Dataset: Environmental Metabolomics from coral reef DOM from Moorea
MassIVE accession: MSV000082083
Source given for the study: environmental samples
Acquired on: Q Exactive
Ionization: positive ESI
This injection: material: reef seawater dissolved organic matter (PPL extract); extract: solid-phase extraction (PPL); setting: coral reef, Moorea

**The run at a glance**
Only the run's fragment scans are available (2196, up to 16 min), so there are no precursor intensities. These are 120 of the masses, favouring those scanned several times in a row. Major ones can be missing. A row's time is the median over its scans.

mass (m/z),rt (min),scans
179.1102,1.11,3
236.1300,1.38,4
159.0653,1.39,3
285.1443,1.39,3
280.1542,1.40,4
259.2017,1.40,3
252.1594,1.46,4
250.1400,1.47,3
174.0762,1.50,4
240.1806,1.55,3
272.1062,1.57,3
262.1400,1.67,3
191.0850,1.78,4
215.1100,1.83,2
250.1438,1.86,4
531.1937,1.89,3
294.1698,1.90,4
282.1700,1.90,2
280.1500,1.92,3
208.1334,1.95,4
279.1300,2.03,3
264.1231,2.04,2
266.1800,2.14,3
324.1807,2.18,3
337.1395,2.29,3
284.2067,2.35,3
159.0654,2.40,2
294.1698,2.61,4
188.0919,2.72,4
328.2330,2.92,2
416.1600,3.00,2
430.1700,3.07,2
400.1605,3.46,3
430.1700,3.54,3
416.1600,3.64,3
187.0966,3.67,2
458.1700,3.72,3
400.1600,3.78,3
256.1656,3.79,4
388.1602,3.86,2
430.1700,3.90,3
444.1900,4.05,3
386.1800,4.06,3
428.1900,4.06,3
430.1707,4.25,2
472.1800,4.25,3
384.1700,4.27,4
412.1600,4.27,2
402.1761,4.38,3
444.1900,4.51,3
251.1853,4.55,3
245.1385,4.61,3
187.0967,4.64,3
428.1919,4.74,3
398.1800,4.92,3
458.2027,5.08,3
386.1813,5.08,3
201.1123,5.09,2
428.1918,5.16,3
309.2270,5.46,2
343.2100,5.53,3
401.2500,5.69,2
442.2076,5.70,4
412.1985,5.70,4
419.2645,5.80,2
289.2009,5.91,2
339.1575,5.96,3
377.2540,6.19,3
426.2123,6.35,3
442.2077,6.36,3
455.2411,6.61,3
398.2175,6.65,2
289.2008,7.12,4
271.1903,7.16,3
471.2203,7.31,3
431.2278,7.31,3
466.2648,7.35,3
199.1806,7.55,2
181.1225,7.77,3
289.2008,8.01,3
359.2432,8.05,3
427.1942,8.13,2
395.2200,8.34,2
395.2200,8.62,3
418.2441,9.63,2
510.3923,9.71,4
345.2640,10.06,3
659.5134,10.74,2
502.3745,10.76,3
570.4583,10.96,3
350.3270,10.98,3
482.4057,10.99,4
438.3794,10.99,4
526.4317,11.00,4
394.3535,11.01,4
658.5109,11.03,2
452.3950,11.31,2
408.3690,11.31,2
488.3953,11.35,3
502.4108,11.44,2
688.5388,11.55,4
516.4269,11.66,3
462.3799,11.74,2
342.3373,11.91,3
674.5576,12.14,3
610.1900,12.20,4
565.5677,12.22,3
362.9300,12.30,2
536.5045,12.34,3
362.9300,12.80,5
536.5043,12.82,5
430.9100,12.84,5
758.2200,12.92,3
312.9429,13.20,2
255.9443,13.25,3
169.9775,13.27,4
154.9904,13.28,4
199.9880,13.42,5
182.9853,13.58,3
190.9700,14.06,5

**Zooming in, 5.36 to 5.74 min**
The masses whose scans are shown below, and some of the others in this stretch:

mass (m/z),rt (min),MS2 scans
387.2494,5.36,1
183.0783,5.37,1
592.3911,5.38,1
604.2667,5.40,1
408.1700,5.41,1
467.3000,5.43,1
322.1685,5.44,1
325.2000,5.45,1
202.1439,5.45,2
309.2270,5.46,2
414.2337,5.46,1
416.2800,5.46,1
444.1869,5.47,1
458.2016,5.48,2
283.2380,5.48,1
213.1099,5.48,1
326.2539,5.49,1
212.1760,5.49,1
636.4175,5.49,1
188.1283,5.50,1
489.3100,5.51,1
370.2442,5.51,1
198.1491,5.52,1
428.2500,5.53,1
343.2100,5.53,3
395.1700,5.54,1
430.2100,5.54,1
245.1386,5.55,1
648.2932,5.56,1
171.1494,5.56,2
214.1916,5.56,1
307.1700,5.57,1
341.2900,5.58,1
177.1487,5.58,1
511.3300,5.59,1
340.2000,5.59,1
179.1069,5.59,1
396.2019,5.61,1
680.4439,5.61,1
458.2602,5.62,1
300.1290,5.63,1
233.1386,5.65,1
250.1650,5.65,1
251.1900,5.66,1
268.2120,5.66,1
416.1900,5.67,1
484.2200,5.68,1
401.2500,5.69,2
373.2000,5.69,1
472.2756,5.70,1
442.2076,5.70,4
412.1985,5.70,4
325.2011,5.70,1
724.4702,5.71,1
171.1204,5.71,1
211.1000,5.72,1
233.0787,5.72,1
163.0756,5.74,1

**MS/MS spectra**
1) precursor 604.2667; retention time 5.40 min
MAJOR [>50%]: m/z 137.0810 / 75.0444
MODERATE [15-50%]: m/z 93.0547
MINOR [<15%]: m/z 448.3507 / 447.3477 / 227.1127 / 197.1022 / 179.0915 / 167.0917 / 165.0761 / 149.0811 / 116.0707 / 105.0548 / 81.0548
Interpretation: Formula candidates: C31H43NO9P+, score 0.09. By mass alone: 167.0917 C6H15O5+, 149.0811 C6H13O4+, 137.0810 C5H13O4+, 93.0547 C3H9O3+, 75.0444 C3H7O2+.

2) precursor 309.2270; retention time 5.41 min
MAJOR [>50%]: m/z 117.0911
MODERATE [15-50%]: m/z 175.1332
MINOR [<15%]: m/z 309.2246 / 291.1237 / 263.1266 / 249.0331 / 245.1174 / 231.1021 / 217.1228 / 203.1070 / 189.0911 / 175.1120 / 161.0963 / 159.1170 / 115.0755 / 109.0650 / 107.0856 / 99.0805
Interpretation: Likely formula C15H32O6 ([M+H]+, ion C15H33O6+).

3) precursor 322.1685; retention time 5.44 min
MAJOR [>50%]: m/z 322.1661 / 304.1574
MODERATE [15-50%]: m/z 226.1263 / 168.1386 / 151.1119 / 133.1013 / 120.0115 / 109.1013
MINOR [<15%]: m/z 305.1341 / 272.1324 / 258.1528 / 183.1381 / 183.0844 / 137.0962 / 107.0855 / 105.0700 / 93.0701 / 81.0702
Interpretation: Formula candidates: C14H28NO5S+, score 0.87; C17H25ClN3O+, score 0.13. Top candidate: [M+H]+ of C14H27NO5S. Losses from the precursor: H2O to 304.1574, CH2O2 + H2O to 258.1528. By mass alone: 168.1386 C10H18NO+, 151.1119 C10H15O+, 133.1013 C10H13+, 109.1013 C8H13+, 107.0855 C8H11+.

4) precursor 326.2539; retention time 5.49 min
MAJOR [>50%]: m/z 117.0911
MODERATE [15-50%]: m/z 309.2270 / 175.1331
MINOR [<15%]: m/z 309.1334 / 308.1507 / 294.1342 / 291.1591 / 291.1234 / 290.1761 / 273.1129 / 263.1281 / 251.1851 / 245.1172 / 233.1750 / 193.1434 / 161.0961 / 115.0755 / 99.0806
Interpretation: Appears at about the same time as scan 2, and together they fit one molecule, C15H32O6, as [M+H]+ there and [M+NH4]+ here. That would make the ion C15H36NO6+.

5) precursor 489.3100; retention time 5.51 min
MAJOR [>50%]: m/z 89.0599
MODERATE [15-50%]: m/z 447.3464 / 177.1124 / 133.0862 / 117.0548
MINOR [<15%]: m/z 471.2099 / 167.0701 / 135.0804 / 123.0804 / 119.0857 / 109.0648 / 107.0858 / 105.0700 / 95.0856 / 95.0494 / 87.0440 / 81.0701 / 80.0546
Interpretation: By mass alone: 135.0804 C9H11O+, 133.0862 C6H13O3+, 117.0548 C5H9O3+, 89.0599 C4H9O2+, 87.0440 C4H7O2+.

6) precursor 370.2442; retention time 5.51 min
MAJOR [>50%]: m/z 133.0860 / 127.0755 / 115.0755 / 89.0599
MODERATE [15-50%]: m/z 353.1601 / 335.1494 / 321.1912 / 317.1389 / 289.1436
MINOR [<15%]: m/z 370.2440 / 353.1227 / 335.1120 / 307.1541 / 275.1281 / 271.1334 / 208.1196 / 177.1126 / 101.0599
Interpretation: Likely formula C16H32O8 ([M+NH4]+, ion C16H36NO8+).

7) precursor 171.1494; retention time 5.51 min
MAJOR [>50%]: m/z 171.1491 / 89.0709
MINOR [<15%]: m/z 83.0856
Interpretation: Likely formula C9H18N2O ([M+H]+, ion C9H19N2O+).
Structure candidates for C9H18N2O [M+H]+, most likely first:
2-amino-N-cyclohexylpropanamide, CC(N)C(=O)NC1CCCCC1 0.08
2-(methylamino)-N-(1-methylcyclopentyl)acetamide, CNCC(=O)NC1(C)CCCC1 0.04
1-Cyclohexyl-3-ethylurea, CCNC(=O)NC1CCCCC1 0.04
none of these 0.84

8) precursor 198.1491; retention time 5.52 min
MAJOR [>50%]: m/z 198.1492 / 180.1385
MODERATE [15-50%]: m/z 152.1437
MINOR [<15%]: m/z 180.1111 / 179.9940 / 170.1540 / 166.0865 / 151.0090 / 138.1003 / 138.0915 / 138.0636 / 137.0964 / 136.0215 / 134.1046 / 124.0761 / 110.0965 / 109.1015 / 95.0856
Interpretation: Composition C11H20NO2+; not identified further.

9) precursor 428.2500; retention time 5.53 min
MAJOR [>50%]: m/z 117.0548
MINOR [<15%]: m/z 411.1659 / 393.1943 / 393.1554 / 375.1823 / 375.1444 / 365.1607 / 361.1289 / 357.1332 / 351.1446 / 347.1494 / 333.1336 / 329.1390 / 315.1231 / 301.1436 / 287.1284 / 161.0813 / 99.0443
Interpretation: Likely formula C18H34O10 ([M+NH4]+, ion C18H38NO10+).

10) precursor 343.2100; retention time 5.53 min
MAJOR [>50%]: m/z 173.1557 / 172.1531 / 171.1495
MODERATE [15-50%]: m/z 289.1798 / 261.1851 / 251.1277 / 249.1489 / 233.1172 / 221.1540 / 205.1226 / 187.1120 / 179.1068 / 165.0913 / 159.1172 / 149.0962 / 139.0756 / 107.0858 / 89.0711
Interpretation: By mass alone: 171.1495 C9H19N2O+, 159.1172 C12H15+, 149.0962 C10H13O+, 139.0756 C8H11O2+, 89.0711 C3H9N2O+.

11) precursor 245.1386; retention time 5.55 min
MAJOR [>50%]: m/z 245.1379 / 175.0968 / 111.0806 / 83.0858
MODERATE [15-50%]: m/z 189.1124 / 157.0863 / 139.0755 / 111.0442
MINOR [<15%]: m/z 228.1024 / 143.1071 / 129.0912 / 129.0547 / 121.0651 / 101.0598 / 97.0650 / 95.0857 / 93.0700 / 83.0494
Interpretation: Likely formula C12H20O5 ([M+H]+, ion C12H21O5+).

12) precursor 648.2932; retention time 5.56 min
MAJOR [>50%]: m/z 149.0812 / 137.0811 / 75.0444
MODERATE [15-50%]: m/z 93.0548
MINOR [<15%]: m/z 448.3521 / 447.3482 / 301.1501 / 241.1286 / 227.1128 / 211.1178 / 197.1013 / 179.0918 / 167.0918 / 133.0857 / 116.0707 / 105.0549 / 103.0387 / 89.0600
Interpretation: Formula candidates: C30H47N3NaO9S+, score 0.22. By mass alone: 167.0918 C6H15O5+, 149.0812 C6H13O4+, 137.0811 C5H13O4+, 93.0548 C3H9O3+, 75.0444 C3H7O2+.

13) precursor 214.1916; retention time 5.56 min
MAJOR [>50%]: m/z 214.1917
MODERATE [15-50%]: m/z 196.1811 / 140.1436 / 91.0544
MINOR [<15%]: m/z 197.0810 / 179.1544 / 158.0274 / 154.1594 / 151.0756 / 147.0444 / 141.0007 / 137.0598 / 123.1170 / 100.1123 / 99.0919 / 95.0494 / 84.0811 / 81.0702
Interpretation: Likely formula C11H23N3O ([M+H]+, ion C11H24N3O+).

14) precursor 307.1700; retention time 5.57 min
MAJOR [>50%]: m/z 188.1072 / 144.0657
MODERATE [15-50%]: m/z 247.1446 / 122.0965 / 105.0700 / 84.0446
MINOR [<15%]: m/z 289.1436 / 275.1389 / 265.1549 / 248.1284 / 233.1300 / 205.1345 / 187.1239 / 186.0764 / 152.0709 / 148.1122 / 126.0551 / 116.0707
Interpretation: By mass alone: 148.1122 C10H14N+, 144.0657 C6H10NO3+, 122.0965 C8H12N+, 105.0700 C8H9+, 84.0446 C4H6NO+.

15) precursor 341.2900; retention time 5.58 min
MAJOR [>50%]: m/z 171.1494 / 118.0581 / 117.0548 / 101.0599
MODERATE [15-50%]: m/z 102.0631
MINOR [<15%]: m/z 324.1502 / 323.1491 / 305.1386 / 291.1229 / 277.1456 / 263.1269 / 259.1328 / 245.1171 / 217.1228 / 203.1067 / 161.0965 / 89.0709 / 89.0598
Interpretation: Ion formula probably C18H37N4O2+.

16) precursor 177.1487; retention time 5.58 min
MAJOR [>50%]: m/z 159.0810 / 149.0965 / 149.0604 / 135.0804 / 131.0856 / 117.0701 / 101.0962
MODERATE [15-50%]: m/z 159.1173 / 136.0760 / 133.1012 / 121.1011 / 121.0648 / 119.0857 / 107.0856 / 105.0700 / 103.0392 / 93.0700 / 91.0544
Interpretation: Likely formula C9H20O3 ([M+H]+, ion C9H21O3+).

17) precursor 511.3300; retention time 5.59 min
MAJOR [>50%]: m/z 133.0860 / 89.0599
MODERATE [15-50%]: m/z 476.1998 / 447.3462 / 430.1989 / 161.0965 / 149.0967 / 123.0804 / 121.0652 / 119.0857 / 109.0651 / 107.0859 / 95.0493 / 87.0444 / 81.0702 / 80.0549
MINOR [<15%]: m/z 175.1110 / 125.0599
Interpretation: Formula candidates: C25H51O8S+, score 0.38. By mass alone: 133.0860 C6H13O3+, 123.0804 C8H11O+, 109.0651 C7H9O+, 95.0493 C6H7O+, 89.0599 C4H9O2+.

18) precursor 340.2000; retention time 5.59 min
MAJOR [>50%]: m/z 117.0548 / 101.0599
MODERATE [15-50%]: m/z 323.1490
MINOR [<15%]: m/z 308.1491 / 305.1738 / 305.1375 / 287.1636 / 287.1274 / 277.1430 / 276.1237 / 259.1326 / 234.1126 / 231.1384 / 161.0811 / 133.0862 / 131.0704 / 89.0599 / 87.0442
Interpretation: By mass alone: 161.0811 C7H13O4+, 117.0548 C5H9O3+, 101.0599 C5H9O2+, 89.0599 C4H9O2+.

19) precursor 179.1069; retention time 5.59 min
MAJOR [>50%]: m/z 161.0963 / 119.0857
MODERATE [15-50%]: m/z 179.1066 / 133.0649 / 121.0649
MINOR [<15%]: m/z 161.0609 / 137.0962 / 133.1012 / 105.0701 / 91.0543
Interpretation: Composition C11H15O2+; not identified further.

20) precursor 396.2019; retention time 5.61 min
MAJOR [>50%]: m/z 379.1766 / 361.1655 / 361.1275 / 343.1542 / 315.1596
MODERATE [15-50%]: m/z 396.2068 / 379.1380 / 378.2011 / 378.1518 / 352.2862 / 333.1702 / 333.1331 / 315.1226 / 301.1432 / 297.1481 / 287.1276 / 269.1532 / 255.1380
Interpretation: Likely formula C20H26O7 ([M+NH4]+, ion C20H30NO7+).

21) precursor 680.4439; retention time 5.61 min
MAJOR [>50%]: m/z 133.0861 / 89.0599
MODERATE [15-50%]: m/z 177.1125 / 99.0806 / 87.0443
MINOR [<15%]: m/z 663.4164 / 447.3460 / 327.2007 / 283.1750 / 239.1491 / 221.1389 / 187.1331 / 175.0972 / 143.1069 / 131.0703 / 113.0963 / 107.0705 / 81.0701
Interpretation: Tentatively OCCOCCOCCOCCOCCOCCOCCCCOCCOCCOCCOCCOCCOCCOCCO or a related isomer (C30H62O15, [M+NH4]+).

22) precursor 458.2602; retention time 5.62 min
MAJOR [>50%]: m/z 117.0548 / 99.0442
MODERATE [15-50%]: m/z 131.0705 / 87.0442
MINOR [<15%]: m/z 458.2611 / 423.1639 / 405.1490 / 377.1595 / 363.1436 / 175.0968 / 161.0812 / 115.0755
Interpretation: Likely formula C19H36O11 ([M+NH4]+, ion C19H40NO11+).
Structure candidates for C19H36O11 [M+NH4]+, most likely first:
COC(=O)CCOCCOCCOCCOCCOCCOCCOCCC(=O)O 0.22
COC(=O)CCOCCOCCOCCOCCOCCOCCOCC(=O)OC 0.14
none of these 0.64

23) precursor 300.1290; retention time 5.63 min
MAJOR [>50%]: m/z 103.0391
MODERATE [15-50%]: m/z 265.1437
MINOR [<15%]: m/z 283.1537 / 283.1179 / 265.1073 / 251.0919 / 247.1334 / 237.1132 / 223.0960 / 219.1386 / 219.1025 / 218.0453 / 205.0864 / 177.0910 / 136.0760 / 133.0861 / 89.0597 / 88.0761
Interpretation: Ion formula probably C10H22NO9+. The call may need more than this one scan.

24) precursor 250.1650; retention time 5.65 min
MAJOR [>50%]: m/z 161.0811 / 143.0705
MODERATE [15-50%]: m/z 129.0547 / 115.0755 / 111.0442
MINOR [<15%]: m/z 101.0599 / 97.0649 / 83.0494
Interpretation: Likely formula C11H20O5 ([M+NH4]+, ion C11H24NO5+).
Structure candidates for C11H20O5 [M+NH4]+, most likely first:
7-(4-hydroxybutoxy)-7-oxoheptanoic acid, O=C(O)CCCCCC(=O)OCCCCO 0.11
6-O-(4-hydroxybutyl) 1-O-methyl hexanedioate, COC(=O)CCCCC(=O)OCCCCO 0.08
none of these 0.81

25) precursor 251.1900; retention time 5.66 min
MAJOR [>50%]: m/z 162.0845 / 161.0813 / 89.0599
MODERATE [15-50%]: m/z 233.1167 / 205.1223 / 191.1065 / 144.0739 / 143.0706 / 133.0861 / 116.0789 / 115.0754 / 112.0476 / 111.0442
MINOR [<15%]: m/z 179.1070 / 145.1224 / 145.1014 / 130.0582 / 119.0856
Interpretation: No confident match or formula.

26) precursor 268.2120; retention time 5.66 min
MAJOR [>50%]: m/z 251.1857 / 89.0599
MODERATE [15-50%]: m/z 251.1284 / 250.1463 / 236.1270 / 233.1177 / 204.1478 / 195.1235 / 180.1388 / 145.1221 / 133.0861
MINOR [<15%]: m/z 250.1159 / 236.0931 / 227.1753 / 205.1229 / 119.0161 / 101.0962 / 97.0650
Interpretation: [M+NH4]+ of C12H26O5; best candidate, uncertain: Tetraethyleneglycol monobutyl ether, CCCCOCCOCCOCCOCCO. Likely class: Organooxygen compounds.
Structure candidates for C12H26O5 [M+NH4]+, most likely first:
Tetraethyleneglycol monobutyl ether, CCCCOCCOCCOCCOCCO 0.67
none of these 0.33

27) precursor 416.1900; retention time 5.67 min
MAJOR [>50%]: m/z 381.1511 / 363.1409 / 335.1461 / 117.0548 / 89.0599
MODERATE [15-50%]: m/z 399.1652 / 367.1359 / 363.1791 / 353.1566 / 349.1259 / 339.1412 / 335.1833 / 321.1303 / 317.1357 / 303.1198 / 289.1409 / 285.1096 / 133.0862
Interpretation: Formula candidates: C17H31NNaO9+, score 0.16. By mass alone: 133.0862 C6H13O3+, 117.0548 C5H9O3+, 89.0599 C4H9O2+.

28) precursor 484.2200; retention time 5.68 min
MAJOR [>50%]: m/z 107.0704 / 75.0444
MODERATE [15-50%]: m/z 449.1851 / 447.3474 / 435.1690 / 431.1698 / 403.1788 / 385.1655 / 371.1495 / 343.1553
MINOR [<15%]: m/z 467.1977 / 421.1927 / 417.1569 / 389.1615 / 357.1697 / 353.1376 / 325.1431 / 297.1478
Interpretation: Likely formula C23H30O10 ([M+NH4]+, ion C23H34NO10+).

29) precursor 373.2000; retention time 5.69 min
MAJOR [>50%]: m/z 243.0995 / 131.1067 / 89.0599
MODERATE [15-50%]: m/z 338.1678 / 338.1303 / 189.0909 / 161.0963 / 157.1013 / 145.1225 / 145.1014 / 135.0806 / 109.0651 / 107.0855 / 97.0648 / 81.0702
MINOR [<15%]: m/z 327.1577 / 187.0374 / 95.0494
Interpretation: Ion formula probably C22H29O5+. Possibly formed in the source.

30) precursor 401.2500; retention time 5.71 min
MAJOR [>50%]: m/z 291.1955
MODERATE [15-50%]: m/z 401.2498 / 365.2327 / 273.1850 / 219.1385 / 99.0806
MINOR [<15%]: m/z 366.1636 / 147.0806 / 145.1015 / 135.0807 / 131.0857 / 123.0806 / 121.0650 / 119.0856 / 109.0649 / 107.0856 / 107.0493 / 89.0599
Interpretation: By mass alone: 123.0806 C8H11O+, 119.0856 C9H11+, 109.0649 C7H9O+, 107.0493 C7H7O+, 99.0806 C6H11O+.

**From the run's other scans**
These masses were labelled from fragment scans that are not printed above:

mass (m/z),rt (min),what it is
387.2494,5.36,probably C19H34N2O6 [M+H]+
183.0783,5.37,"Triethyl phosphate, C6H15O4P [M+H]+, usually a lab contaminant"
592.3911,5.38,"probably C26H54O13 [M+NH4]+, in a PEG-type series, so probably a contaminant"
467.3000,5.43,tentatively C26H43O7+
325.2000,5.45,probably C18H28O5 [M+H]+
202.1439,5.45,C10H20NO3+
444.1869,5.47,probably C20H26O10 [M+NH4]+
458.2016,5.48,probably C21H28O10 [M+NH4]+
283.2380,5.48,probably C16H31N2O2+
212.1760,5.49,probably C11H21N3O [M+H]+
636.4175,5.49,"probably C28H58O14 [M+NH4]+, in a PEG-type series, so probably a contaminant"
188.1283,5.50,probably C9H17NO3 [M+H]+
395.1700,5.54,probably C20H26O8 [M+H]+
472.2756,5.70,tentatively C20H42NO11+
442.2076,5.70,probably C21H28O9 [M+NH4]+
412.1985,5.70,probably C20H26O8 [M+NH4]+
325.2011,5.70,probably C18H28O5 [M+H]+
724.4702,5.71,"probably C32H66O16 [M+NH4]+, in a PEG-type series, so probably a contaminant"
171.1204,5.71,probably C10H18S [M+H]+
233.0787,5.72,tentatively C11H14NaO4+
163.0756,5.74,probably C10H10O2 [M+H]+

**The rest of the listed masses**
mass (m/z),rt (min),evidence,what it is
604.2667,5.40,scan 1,no label
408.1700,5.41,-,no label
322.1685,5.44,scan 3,no label
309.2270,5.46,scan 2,probably C15H32O6 [M+H]+
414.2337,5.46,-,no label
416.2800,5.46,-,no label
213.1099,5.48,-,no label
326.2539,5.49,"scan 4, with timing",probably [M+NH4]+ of the molecule that gives 309.2270 (C15H32O6)
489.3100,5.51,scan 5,no label
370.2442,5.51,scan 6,probably C16H32O8 [M+NH4]+
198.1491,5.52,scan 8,C11H20NO2+
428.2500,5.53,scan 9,probably C18H34O10 [M+NH4]+
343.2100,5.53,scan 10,no label
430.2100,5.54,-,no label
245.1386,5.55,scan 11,probably C12H20O5 [M+H]+
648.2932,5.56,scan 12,no label
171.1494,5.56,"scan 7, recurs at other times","probably C9H18N2O [M+H]+ (perhaps background, or a peak's tail)"
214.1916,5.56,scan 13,probably C11H23N3O [M+H]+
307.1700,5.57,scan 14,no label
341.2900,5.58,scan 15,tentatively C18H37N4O2+
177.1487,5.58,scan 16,probably C9H20O3 [M+H]+
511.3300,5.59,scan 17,no label
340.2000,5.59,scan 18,no label
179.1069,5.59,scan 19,C11H15O2+
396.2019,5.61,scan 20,probably C20H26O7 [M+NH4]+
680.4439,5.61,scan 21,"tentatively OCCOCCOCCOCCOCCOCCOCCCCOCCOCCOCCOCCOCCOCCOCCO or an isomer, C30H62O15 [M+NH4]+, usually a lab contaminant"
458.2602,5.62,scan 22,probably C19H36O11 [M+NH4]+
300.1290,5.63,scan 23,tentatively C10H22NO9+
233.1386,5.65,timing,probably [M+H]+ of the molecule that gives 250.1650 (C11H20O5)
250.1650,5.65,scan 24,probably C11H20O5 [M+NH4]+
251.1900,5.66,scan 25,no label
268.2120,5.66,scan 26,"tentatively Tetraethyleneglycol monobutyl ether, C12H26O5 [M+NH4]+, usually a lab contaminant"
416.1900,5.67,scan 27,no label
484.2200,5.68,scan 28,probably C23H30O10 [M+NH4]+
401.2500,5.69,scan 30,no label
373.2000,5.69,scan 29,tentatively C22H29O5+
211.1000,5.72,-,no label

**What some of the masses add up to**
- At 5.46 min, 2 masses probably come from one molecule, C15H32O6: 309.2270 [M+H]+ and 326.2539 [M+NH4]+.
- At 5.65 min, 2 masses probably come from one molecule, C11H20O5: 250.1650 [M+NH4]+ and 233.1386 [M+H]+.